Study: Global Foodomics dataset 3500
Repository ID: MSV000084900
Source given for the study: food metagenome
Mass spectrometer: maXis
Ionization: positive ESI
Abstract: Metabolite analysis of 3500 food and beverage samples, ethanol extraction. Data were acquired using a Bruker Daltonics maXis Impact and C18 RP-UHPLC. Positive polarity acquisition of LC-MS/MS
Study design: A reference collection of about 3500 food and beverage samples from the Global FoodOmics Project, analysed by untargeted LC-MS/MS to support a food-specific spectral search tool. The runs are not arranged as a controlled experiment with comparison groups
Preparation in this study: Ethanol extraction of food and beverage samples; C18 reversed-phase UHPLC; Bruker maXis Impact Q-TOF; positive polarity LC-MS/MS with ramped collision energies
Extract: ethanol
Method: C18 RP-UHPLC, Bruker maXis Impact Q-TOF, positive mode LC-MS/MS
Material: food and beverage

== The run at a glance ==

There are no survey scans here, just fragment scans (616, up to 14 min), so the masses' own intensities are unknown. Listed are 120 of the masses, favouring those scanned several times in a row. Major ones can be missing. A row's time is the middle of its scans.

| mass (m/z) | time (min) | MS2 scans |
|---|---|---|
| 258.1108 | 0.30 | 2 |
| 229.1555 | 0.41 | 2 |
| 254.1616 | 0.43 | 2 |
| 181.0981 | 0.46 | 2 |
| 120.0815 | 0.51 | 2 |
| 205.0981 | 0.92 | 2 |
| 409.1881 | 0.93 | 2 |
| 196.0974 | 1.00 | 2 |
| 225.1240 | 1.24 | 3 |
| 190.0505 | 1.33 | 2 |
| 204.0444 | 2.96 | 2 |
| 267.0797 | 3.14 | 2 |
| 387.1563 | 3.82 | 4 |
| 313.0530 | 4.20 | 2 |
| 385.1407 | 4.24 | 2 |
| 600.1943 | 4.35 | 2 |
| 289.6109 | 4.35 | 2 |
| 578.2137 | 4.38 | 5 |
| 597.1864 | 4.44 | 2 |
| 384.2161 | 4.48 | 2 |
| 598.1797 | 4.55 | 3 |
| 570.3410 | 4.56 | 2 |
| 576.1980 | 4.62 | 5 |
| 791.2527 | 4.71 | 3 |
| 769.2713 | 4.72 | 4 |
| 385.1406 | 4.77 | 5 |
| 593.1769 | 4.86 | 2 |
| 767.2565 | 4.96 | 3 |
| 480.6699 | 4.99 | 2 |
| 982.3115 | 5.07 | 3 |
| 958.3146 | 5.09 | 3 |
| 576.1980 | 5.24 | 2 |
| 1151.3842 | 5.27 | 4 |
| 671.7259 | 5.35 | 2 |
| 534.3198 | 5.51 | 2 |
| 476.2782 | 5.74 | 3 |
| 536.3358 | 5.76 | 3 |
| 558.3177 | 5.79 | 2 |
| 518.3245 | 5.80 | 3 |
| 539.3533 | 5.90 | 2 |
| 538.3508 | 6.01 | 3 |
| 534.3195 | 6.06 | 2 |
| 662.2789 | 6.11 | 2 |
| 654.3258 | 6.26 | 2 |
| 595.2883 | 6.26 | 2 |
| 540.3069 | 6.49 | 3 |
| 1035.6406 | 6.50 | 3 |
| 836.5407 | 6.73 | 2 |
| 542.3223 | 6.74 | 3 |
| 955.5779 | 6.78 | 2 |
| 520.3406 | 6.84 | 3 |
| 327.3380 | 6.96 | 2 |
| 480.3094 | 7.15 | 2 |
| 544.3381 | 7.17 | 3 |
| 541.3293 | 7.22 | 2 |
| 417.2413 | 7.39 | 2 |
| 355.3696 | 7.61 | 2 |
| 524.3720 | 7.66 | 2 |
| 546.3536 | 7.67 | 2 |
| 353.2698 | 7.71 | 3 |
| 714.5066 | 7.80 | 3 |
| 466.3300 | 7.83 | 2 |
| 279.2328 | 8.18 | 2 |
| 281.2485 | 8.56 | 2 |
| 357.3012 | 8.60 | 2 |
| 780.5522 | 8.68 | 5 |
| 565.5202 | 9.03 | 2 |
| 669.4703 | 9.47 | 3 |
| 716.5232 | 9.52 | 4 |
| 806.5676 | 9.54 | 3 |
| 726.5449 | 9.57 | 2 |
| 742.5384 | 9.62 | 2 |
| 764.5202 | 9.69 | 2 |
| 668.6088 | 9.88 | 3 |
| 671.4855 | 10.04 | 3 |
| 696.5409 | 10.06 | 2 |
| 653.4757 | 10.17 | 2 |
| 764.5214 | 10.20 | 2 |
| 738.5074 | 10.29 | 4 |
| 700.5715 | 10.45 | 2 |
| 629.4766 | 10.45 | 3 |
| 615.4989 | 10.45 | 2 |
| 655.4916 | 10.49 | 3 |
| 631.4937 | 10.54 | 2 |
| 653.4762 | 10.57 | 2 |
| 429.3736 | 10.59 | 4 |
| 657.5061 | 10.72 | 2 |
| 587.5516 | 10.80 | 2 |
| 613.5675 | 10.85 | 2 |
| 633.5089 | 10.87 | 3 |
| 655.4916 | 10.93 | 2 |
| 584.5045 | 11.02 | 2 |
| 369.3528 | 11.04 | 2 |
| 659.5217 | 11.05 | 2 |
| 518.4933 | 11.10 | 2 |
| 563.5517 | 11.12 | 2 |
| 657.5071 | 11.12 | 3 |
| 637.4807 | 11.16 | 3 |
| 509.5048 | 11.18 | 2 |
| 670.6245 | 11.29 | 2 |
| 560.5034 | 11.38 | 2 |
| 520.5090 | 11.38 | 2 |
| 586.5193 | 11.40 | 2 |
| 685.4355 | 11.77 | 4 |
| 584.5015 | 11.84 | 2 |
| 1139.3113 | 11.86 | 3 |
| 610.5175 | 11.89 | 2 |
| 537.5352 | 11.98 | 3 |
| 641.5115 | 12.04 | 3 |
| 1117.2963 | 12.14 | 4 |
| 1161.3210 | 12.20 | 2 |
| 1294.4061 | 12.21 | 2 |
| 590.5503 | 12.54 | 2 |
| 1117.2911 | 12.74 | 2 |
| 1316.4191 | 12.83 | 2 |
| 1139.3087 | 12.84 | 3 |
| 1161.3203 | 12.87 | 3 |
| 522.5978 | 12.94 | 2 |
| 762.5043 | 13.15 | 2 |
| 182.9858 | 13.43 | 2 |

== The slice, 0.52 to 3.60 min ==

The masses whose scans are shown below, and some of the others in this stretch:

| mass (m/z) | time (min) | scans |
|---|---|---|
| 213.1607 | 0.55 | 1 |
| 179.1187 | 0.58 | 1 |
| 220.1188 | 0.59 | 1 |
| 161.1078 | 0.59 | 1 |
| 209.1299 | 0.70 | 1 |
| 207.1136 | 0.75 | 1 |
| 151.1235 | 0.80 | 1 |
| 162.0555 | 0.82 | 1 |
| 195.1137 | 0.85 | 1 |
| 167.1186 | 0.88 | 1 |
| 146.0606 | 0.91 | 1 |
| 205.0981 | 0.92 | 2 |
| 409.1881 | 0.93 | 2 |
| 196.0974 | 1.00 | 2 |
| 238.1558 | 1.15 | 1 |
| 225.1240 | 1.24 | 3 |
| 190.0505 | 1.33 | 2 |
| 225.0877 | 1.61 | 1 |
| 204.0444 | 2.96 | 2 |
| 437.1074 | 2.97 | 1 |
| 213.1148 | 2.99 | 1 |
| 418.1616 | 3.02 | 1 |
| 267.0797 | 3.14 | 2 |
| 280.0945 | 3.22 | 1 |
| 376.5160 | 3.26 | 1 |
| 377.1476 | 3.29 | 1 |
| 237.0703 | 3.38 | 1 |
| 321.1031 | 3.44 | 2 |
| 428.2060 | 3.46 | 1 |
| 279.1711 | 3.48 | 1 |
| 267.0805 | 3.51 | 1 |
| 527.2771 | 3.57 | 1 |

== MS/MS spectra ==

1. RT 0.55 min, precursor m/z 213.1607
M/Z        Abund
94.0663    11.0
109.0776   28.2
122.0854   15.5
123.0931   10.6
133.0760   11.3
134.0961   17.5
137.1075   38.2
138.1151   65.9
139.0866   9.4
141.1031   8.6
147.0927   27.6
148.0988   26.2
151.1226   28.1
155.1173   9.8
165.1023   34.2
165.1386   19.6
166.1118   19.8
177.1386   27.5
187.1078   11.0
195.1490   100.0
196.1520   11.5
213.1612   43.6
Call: The ion is C11H21N2O2+. (p = 0.99). Class: Azoles.
Fragment ions: 94.0663 = C6H8N+ | 122.0854 = C7H10N2+• | 123.0931 = C7H11N2+ (loss of C4H10O2) | 133.0760 = C8H9N2+ | 134.0961 = C9H12N+ | 137.1075 = C8H13N2+ (loss of C3H8O2) | 139.0866 = C7H11N2O+ (loss of C4H10O) | 141.1031 = C7H13N2O+ (loss of C4H8O) | 147.0927 = C9H11N2+ | 165.1023 = C9H13N2O+ | 165.1386 = C10H17N2+ (loss of CH4O2) | 166.1118 = C9H14N2O+• | 177.1386 = C11H17N2+ (loss of 2 H2O) | 195.1490 = C11H19N2O+ (loss of H2O) | 213.1612 = C11H21N2O2+ (precursor)

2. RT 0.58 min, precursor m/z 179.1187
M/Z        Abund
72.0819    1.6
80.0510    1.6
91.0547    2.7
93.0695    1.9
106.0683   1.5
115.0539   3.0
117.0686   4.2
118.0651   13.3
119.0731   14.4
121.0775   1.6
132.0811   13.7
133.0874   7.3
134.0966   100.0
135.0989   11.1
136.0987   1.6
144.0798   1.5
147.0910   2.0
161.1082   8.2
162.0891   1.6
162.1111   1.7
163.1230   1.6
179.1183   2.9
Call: Level 3: related to the [M+H]+ ion of 3-Methyl-L-phenylalanine, Cc1cccc(CC(N)C(=O)O)c1, with +HN -O (-0.9840 Da). That gives C10H14N2O ([M+H]+). The scaffold is a hypothesis.
Fragment ions: 91.0547 = C7H7+ (loss of C3H8N2O) | 93.0695 = C7H9+ (loss of C3H6N2O) | 115.0539 = C9H7+ | 118.0651 = C8H8N+ (loss of C2H7NO) | 119.0731 = C8H9N+• | 134.0966 = C9H12N+ (loss of CH3NO) | 179.1183 = C10H15N2O+ (precursor)

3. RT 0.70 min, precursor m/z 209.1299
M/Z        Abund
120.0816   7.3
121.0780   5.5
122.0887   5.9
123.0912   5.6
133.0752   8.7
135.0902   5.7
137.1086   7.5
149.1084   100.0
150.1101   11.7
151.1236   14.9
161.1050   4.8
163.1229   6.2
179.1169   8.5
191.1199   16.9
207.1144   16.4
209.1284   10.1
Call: The ion is C11H17N2O2+. (p = 0.99).
Fragment ions: 120.0816 = C8H10N+ (loss of C3H7NO2) | 137.1086 = C8H13N2+ (loss of C3H4O2) | 149.1084 = C9H13N2+ (loss of C2H4O2) | 151.1236 = C9H15N2+ (loss of C2H2O2) | 163.1229 = C10H15N2+ (loss of CH2O2) | 191.1199 = C11H15N2O+ (loss of H2O) | 209.1284 = C11H17N2O2+ (precursor)

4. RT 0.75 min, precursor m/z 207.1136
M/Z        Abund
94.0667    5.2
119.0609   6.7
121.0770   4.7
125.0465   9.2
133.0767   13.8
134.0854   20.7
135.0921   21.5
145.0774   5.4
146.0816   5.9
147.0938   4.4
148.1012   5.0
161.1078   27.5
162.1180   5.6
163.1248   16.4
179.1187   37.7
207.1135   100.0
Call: C11H15N2O2+; most likely C11H14N2O2 as [M+H]+. No structure assigned. (p = 0.97).
Fragment ions: 119.0609 = C7H7N2+ (loss of C4H8O2) | 121.0770 = C7H9N2+ (loss of C4H6O2) | 133.0767 = C8H9N2+ (loss of C3H6O2) | 134.0854 = C8H10N2+• | 135.0921 = C8H11N2+ (loss of C3H4O2) | 145.0774 = C9H9N2+ (loss of C2H6O2) | 148.1012 = C9H12N2+• | 161.1078 = C10H13N2+ (loss of CH2O2) | 163.1248 = C10H15N2+ (loss of CO2) | 179.1187 = C10H15N2O+ (loss of CO) | 207.1135 = C11H15N2O2+ (precursor)

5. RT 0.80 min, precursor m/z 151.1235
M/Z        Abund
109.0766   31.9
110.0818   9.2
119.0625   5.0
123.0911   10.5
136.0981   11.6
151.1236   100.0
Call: The ion is C9H15N2+. This scan alone may not settle the call.

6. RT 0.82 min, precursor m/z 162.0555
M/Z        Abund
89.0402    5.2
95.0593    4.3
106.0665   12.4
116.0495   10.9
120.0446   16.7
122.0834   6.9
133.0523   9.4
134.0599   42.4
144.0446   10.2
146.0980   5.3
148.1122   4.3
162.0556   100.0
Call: C9H8NO2+; most likely C9H7NO2 as [M+H]+. No structure assigned. (p = 0.92).
Fragment ions: 106.0665 = C7H8N+ (loss of C2O2) | 116.0495 = C8H6N+ (loss of CH2O2) | 120.0446 = C7H6NO+ (loss of C2H2O) | 133.0523 = C8H7NO+• | 134.0599 = C8H8NO+ (loss of CO) | 144.0446 = C9H6NO+ (loss of H2O) | 162.0556 = C9H8NO2+ (precursor)

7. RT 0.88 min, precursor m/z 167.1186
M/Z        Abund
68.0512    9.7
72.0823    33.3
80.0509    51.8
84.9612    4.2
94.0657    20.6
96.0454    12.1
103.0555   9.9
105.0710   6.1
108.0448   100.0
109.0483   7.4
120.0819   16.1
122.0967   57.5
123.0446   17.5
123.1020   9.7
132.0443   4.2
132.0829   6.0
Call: C9H15N2O+; most likely C9H14N2O as [M+H]+. No structure assigned. (p = 0.94).
Fragment ions: 94.0657 = C6H8N+ (loss of C3H7NO) | 96.0454 = C5H6NO+ (loss of C4H9N) | 103.0555 = C8H7+ | 105.0710 = C8H9+ (loss of CH6N2O) | 108.0448 = C6H6NO+ (loss of C3H9N) | 120.0819 = C8H10N+ (loss of CH5NO) | 122.0967 = C8H12N+ (loss of CH3NO)

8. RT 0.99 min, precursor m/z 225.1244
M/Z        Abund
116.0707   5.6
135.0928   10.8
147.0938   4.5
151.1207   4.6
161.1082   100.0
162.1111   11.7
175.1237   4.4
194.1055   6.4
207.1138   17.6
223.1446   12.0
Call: C11H17N2O3+; most likely C11H16N2O3 as [M+H]+. No structure assigned. (p = 0.96).
Fragment ions: 116.0707 = C5H10NO2+ | 135.0928 = C8H11N2+ (loss of C3H6O3) | 161.1082 = C10H13N2+ (loss of CH2O2 + H2O) | 207.1138 = C11H15N2O2+ (loss of H2O)

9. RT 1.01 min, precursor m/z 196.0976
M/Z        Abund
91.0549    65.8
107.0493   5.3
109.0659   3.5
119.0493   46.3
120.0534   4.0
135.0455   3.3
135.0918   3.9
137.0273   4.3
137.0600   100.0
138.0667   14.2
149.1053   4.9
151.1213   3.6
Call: The ion is C10H14NO3+. (p = 1.00). Class: Phenols.
Fragment ions: 91.0549 = C7H7+ | 107.0493 = C7H7O+ (loss of C3H7NO2) | 119.0493 = C8H7O+ (loss of C2H7NO2) | 137.0600 = C8H9O2+ (loss of C2H5NO)

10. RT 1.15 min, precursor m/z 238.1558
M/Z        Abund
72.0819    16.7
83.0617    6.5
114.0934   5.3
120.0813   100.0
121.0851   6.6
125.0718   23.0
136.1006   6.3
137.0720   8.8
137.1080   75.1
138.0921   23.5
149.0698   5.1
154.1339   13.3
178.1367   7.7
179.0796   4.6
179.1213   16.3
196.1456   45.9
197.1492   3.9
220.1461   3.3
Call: Best ion formula, uncertain: C12H20N3O2+. (p = 0.70).
Fragment ions: 72.0819 = C4H10N+ | 83.0617 = C4H7N2+ | 120.0813 = C8H10N+ | 125.0718 = C6H9N2O+ | 137.0720 = C7H9N2O+ | 137.1080 = C8H13N2+ | 138.0921 = C8H12NO+ | 154.1339 = C8H16N3+ (loss of C4H4O2) | 196.1456 = C10H18N3O+ (loss of C2H2O)

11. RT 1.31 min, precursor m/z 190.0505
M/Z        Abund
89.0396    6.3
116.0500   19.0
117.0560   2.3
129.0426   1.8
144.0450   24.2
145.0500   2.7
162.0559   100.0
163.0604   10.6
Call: [M+H]+ of C10H7NO3, probably Kynurenic acid, O=C(O)c1cc(=O)c2ccccc2[nH]1. (p = 0.80). Class: Quinolines and derivatives.
Chance of each structure for C10H7NO3 [M+H]+: 80% Kynurenic acid, O=C(O)c1cc(=O)c2ccccc2[nH]1 | 5% 8-hydroxy-2-quinolinecarboxylic acid, O=C(O)c1ccc2cccc(O)c2n1 | 15% something else
Fragment ions: 89.0396 = C7H5+ | 116.0500 = C8H6N+ (loss of C2H2O3) | 144.0450 = C9H6NO+ (loss of CH2O2) | 162.0559 = C9H8NO2+ (loss of CO)

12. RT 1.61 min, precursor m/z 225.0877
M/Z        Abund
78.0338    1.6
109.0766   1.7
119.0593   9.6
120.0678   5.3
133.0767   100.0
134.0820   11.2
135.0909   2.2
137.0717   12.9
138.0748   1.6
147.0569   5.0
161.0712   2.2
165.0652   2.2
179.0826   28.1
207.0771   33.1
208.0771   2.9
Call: C10H13N2O4+; most likely C10H12N2O4 as [M+H]+. No structure assigned. (p = 0.91).
Chance of each structure for C10H12N2O4 [M+H]+: 27% 3-[5-(2-carboxyethyl)pyrazin-2-yl]propanoic acid, O=C(O)CCc1cnc(CCC(=O)O)cn1 | 73% something else
Fragment ions: 133.0767 = C8H9N2+ (loss of C2H4O4) | 137.0717 = C7H9N2O+ (loss of C3H4O3) | 147.0569 = C8H7N2O+ (loss of C2H6O3) | 179.0826 = C9H11N2O2+ (loss of CH2O2) | 207.0771 = C10H11N2O3+ (loss of H2O)

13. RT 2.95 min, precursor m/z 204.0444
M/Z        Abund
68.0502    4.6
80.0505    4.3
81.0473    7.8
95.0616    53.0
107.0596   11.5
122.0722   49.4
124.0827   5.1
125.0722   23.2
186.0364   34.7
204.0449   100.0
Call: C6H10N3O3S+; most likely C6H9N3O3S as [M+H]+. No structure assigned. (p = 0.90).
Fragment ions: 68.0502 = C4H6N+ | 80.0505 = C5H6N+ | 95.0616 = C5H7N2+ | 122.0722 = C6H8N3+ (loss of H2O3S) | 125.0722 = C6H9N2O+ (loss of HNO2S) | 204.0449 = C6H10N3O3S+ (precursor)

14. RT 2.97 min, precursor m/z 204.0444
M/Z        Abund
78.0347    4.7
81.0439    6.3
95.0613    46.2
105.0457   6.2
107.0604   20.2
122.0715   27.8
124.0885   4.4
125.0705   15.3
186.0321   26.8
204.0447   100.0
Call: C6H10N3O3S+; most likely C6H9N3O3S as [M+H]+. No structure assigned. (p = 0.90).
Fragment ions: 78.0347 = C5H4N+ | 95.0613 = C5H7N2+ | 105.0457 = C6H5N2+ | 107.0604 = C6H7N2+ (loss of H3NO3S) | 122.0715 = C6H8N3+ (loss of H2O3S) | 124.0885 = C6H10N3+ (loss of SO3) | 204.0447 = C6H10N3O3S+ (precursor)

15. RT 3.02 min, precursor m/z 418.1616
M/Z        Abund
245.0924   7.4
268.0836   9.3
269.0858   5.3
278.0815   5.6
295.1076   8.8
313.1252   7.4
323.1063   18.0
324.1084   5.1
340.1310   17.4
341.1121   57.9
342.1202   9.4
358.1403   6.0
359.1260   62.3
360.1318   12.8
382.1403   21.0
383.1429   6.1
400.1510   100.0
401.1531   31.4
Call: C21H25FN3O3S+ fits the precursor's mass; [M+H]+ of C21H24FN3O3S. Structure not assigned.
Fragment ions: 245.0924 = C13H13N2O3+ | 278.0815 = C17H12NO3+ | 295.1076 = C17H15N2O3+ | 313.1252 = C19H18FO3+ | 323.1063 = C18H14FN3O2+• | 341.1121 = C19H18FN2OS+ (loss of C2H7NO2) | 358.1403 = C19H21FN3OS+ (loss of C2H4O2) | 359.1260 = C19H20FN2O2S+ (loss of C2H5NO) | 382.1403 = C21H21FN3OS+ (loss of 2 H2O) | 400.1510 = C21H23FN3O2S+ (loss of H2O)

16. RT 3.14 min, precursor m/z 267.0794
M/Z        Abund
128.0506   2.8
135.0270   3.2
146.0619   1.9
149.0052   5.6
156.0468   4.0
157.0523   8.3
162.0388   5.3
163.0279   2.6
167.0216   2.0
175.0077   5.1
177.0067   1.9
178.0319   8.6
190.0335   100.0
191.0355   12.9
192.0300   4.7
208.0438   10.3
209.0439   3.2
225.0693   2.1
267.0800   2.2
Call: Best ion formula, uncertain: C12H15N2O3S+. (p = 0.83).
Fragment ions: 162.0388 = C9H8NS+ | 190.0335 = C10H8NOS+ (loss of C2H7NO2) | 208.0438 = C10H10NO2S+ (loss of C2H5NO) | 267.0800 = C12H15N2O3S+ (precursor)

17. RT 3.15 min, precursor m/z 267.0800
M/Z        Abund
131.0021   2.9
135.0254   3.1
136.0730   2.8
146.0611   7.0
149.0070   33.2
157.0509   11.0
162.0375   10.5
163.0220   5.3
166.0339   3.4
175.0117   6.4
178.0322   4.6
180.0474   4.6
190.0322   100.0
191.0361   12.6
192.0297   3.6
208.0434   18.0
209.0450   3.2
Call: Best ion formula, uncertain: C12H15N2O3S+. (p = 0.83).
Fragment ions: 146.0611 = C9H8NO+ | 149.0070 = C8H5OS+ | 162.0375 = C9H8NS+ | 163.0220 = C9H7OS+ | 178.0322 = C9H8NOS+ (loss of C3H7NO2) | 190.0322 = C10H8NOS+ (loss of C2H7NO2) | 208.0434 = C10H10NO2S+ (loss of C2H5NO)

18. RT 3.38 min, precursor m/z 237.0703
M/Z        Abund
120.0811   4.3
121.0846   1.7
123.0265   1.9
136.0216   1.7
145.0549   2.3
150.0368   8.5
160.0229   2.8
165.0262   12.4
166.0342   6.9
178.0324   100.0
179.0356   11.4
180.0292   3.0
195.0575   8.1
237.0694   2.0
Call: C11H13N2O2S+; most likely C11H12N2O2S as [M+H]+. No structure assigned. (p = 0.86).
Chance of each structure for C11H12N2O2S [M+H]+: 28% N-[2-(6-oxo-7H-1,3-benzothiazol-2-yl)ethyl]acetamide, CC(=O)NCCc1nc2c(s1)CC(=O)C=C2 | 4% CC(=O)NCCc1ccc2[nH]c(=O)sc2c1 (in silico) | 4% N-[2-(2-imino-1,3-benzoxathiol-5-yl)ethyl]acetamide, CC(=O)NCCc1ccc2oc(=N)sc2c1 | 64% something else
Fragment ions: 120.0811 = C8H10N+ | 178.0324 = C9H8NOS+ (loss of C2H5NO) | 237.0694 = C11H13N2O2S+ (precursor)

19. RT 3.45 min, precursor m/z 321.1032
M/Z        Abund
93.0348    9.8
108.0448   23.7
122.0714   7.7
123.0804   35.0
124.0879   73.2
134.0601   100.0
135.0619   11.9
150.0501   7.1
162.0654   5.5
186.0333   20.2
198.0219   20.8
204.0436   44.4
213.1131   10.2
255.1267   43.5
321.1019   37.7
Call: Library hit: N4-Acetylsulfamethazine; C14H16N4O3S; [M+H]+; c1cc(S(=O)(=O)Nc2nc(C)cc(C)n2)ccc1NC(C)=O. Class: Benzenoids > Benzene and substituted derivatives.
Fragment ions: 93.0348 = C6H5O+ | 108.0448 = C6H6NO+ | 122.0714 = C6H8N3+ (piece *Nc1nc(C)cc(C)n1) | 123.0804 = C8H11O+ | 124.0879 = C6H10N3+ (piece *Nc1nc(C)cc(C)n1) | 134.0601 = C8H8NO+ (piece *c1ccc(NC(C)=O)cc1) | 186.0333 = C6H8N3O2S+ (piece *S(=O)(=O)Nc1nc(C)cc(C)n1) | 255.1267 = C14H15N4O+ (loss of H2O2S) | 321.1019 = C14H17N4O3S+ (precursor)

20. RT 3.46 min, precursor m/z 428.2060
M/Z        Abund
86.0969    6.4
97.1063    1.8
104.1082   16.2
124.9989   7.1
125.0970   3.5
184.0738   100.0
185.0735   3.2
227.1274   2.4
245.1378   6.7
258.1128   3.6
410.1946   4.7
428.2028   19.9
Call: Probably LPC 9:1;O2, C17H34NO9P, as [M+H]+. (p = 0.76).
Fragment ions: 86.0969 = C5H12N+ | 104.1082 = C5H14NO+ | 184.0738 = C5H15NO4P+ | 410.1946 = C17H33NO8P+ (loss of H2O) | 428.2028 = C17H35NO9P+ (precursor)

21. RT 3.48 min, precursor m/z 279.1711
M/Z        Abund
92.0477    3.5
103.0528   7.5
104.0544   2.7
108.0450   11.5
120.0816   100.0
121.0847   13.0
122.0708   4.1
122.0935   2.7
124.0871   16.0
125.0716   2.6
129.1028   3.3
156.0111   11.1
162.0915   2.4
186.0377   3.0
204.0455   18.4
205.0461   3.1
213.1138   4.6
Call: C15H23N2O3+; most likely C15H22N2O3 as [M+H]+. No structure assigned. (p = 0.99). Class: Carboxylic acids and derivatives.
Chance of each structure for C15H22N2O3 [M+H]+: 6% H-Phe-Leu-OH, CC(C)CC(NC(=O)C(N)Cc1ccccc1)C(=O)O | 4% Phenylalanylisoleucine, CCC(C)C(NC(=O)C(N)Cc1ccccc1)C(=O)O | 90% something else
Fragment ions: 108.0450 = C6H6NO+ | 120.0816 = C8H10N+

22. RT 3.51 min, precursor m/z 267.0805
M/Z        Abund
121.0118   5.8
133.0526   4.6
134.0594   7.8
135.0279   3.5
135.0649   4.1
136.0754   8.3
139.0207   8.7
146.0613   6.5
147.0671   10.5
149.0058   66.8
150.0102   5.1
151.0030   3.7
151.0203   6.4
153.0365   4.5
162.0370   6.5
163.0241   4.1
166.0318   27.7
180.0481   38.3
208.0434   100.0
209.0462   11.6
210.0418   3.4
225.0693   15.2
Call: C12H15N2O3S+; most likely C12H14N2O3S as [M+H]+. No structure assigned. (p = 0.90).
Fragment ions: 121.0118 = C7H5S+ | 146.0613 = C9H8NO+ | 149.0058 = C8H5OS+ | 162.0370 = C9H8NS+ | 180.0481 = C9H10NOS+ (loss of C3H5NO2) | 208.0434 = C10H10NO2S+ (loss of C2H5NO) | 225.0693 = C10H13N2O2S+ (loss of C2H2O)

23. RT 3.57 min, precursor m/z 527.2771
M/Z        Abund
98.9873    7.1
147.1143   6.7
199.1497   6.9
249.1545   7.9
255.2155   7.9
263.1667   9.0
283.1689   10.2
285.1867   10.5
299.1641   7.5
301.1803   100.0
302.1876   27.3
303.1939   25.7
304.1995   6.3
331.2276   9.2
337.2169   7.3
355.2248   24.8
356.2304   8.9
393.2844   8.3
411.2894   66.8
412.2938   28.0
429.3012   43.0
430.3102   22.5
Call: C27H44O8P+; most likely C27H43O8P as [M+H]+. No structure assigned. (p = 0.71).
Fragment ions: 199.1497 = C15H19+ | 263.1667 = C16H23O3+ | 283.1689 = C12H28O5P+ | 285.1867 = C19H25O2+ | 302.1876 = C19H26O3+• | 331.2276 = C21H31O3+ | 337.2169 = C16H34O5P+ | 355.2248 = C16H36O6P+ | 429.3012 = C27H41O4+ (loss of H3PO4) | 430.3102 = C27H42O4+•

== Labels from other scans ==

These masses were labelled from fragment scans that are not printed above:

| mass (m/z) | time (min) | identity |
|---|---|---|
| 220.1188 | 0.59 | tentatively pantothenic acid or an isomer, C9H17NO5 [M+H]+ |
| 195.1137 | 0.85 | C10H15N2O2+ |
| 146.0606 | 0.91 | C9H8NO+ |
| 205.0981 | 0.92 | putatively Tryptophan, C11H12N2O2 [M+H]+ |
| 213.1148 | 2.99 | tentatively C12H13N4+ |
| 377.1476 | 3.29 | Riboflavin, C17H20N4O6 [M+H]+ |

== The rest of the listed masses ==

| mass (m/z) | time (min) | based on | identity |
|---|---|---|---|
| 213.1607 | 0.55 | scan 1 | C11H21N2O2+ |
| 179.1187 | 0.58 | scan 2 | probably C10H14N2O [M+H]+ |
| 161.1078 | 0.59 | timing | probably [M+H-H2O]+ of the molecule that gives 179.1187 (C10H14N2O) |
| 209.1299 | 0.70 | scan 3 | C11H17N2O2+ |
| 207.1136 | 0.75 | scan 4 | probably C11H14N2O2 [M+H]+ |
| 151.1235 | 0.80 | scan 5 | probably C9H15N2+ |
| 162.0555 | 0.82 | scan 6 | probably C9H7NO2 [M+H]+ |
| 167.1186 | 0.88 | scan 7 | probably C9H14N2O [M+H]+ |
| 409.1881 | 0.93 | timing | probably [2M+H]+ of the molecule that gives 205.0981 (putatively Tryptophan) |
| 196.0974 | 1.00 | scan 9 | C10H14NO3+ |
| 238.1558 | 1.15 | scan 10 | tentatively C12H20N3O2+ |
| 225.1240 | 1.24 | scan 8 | probably C11H16N2O3 [M+H]+ |
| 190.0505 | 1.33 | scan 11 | likely Kynurenic acid, C10H7NO3 [M+H]+ |
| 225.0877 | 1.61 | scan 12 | probably C10H12N2O4 [M+H]+ |
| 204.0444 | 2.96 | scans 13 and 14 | probably C6H9N3O3S [M+H]+ |
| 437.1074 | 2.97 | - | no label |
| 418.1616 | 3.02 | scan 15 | probably C21H24FN3O3S [M+H]+ |
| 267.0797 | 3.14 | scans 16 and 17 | tentatively C12H15N2O3S+ |
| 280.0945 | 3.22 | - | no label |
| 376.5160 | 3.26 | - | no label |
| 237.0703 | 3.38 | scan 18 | probably C11H12N2O2S [M+H]+ |
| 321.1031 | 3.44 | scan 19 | putatively N4-Acetylsulfamethazine, C14H16N4O3S [M+H]+ |
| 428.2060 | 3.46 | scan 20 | likely LPC 9:1;O2, C17H34NO9P [M+H]+ |
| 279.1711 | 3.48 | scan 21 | probably C15H22N2O3 [M+H]+ |
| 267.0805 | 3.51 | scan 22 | probably C12H14N2O3S [M+H]+ |
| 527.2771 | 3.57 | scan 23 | probably C27H43O8P [M+H]+ |

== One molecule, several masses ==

- At 0.58 min, 2 masses probably come from one molecule, C10H14N2O: 179.1187 [M+H]+ and 161.1078 [M+H-H2O]+.
- At 0.92 min, 2 masses probably come from one molecule, putatively Tryptophan (C11H12N2O2): 205.0981 [M+H]+ and 409.1881 [2M+H]+.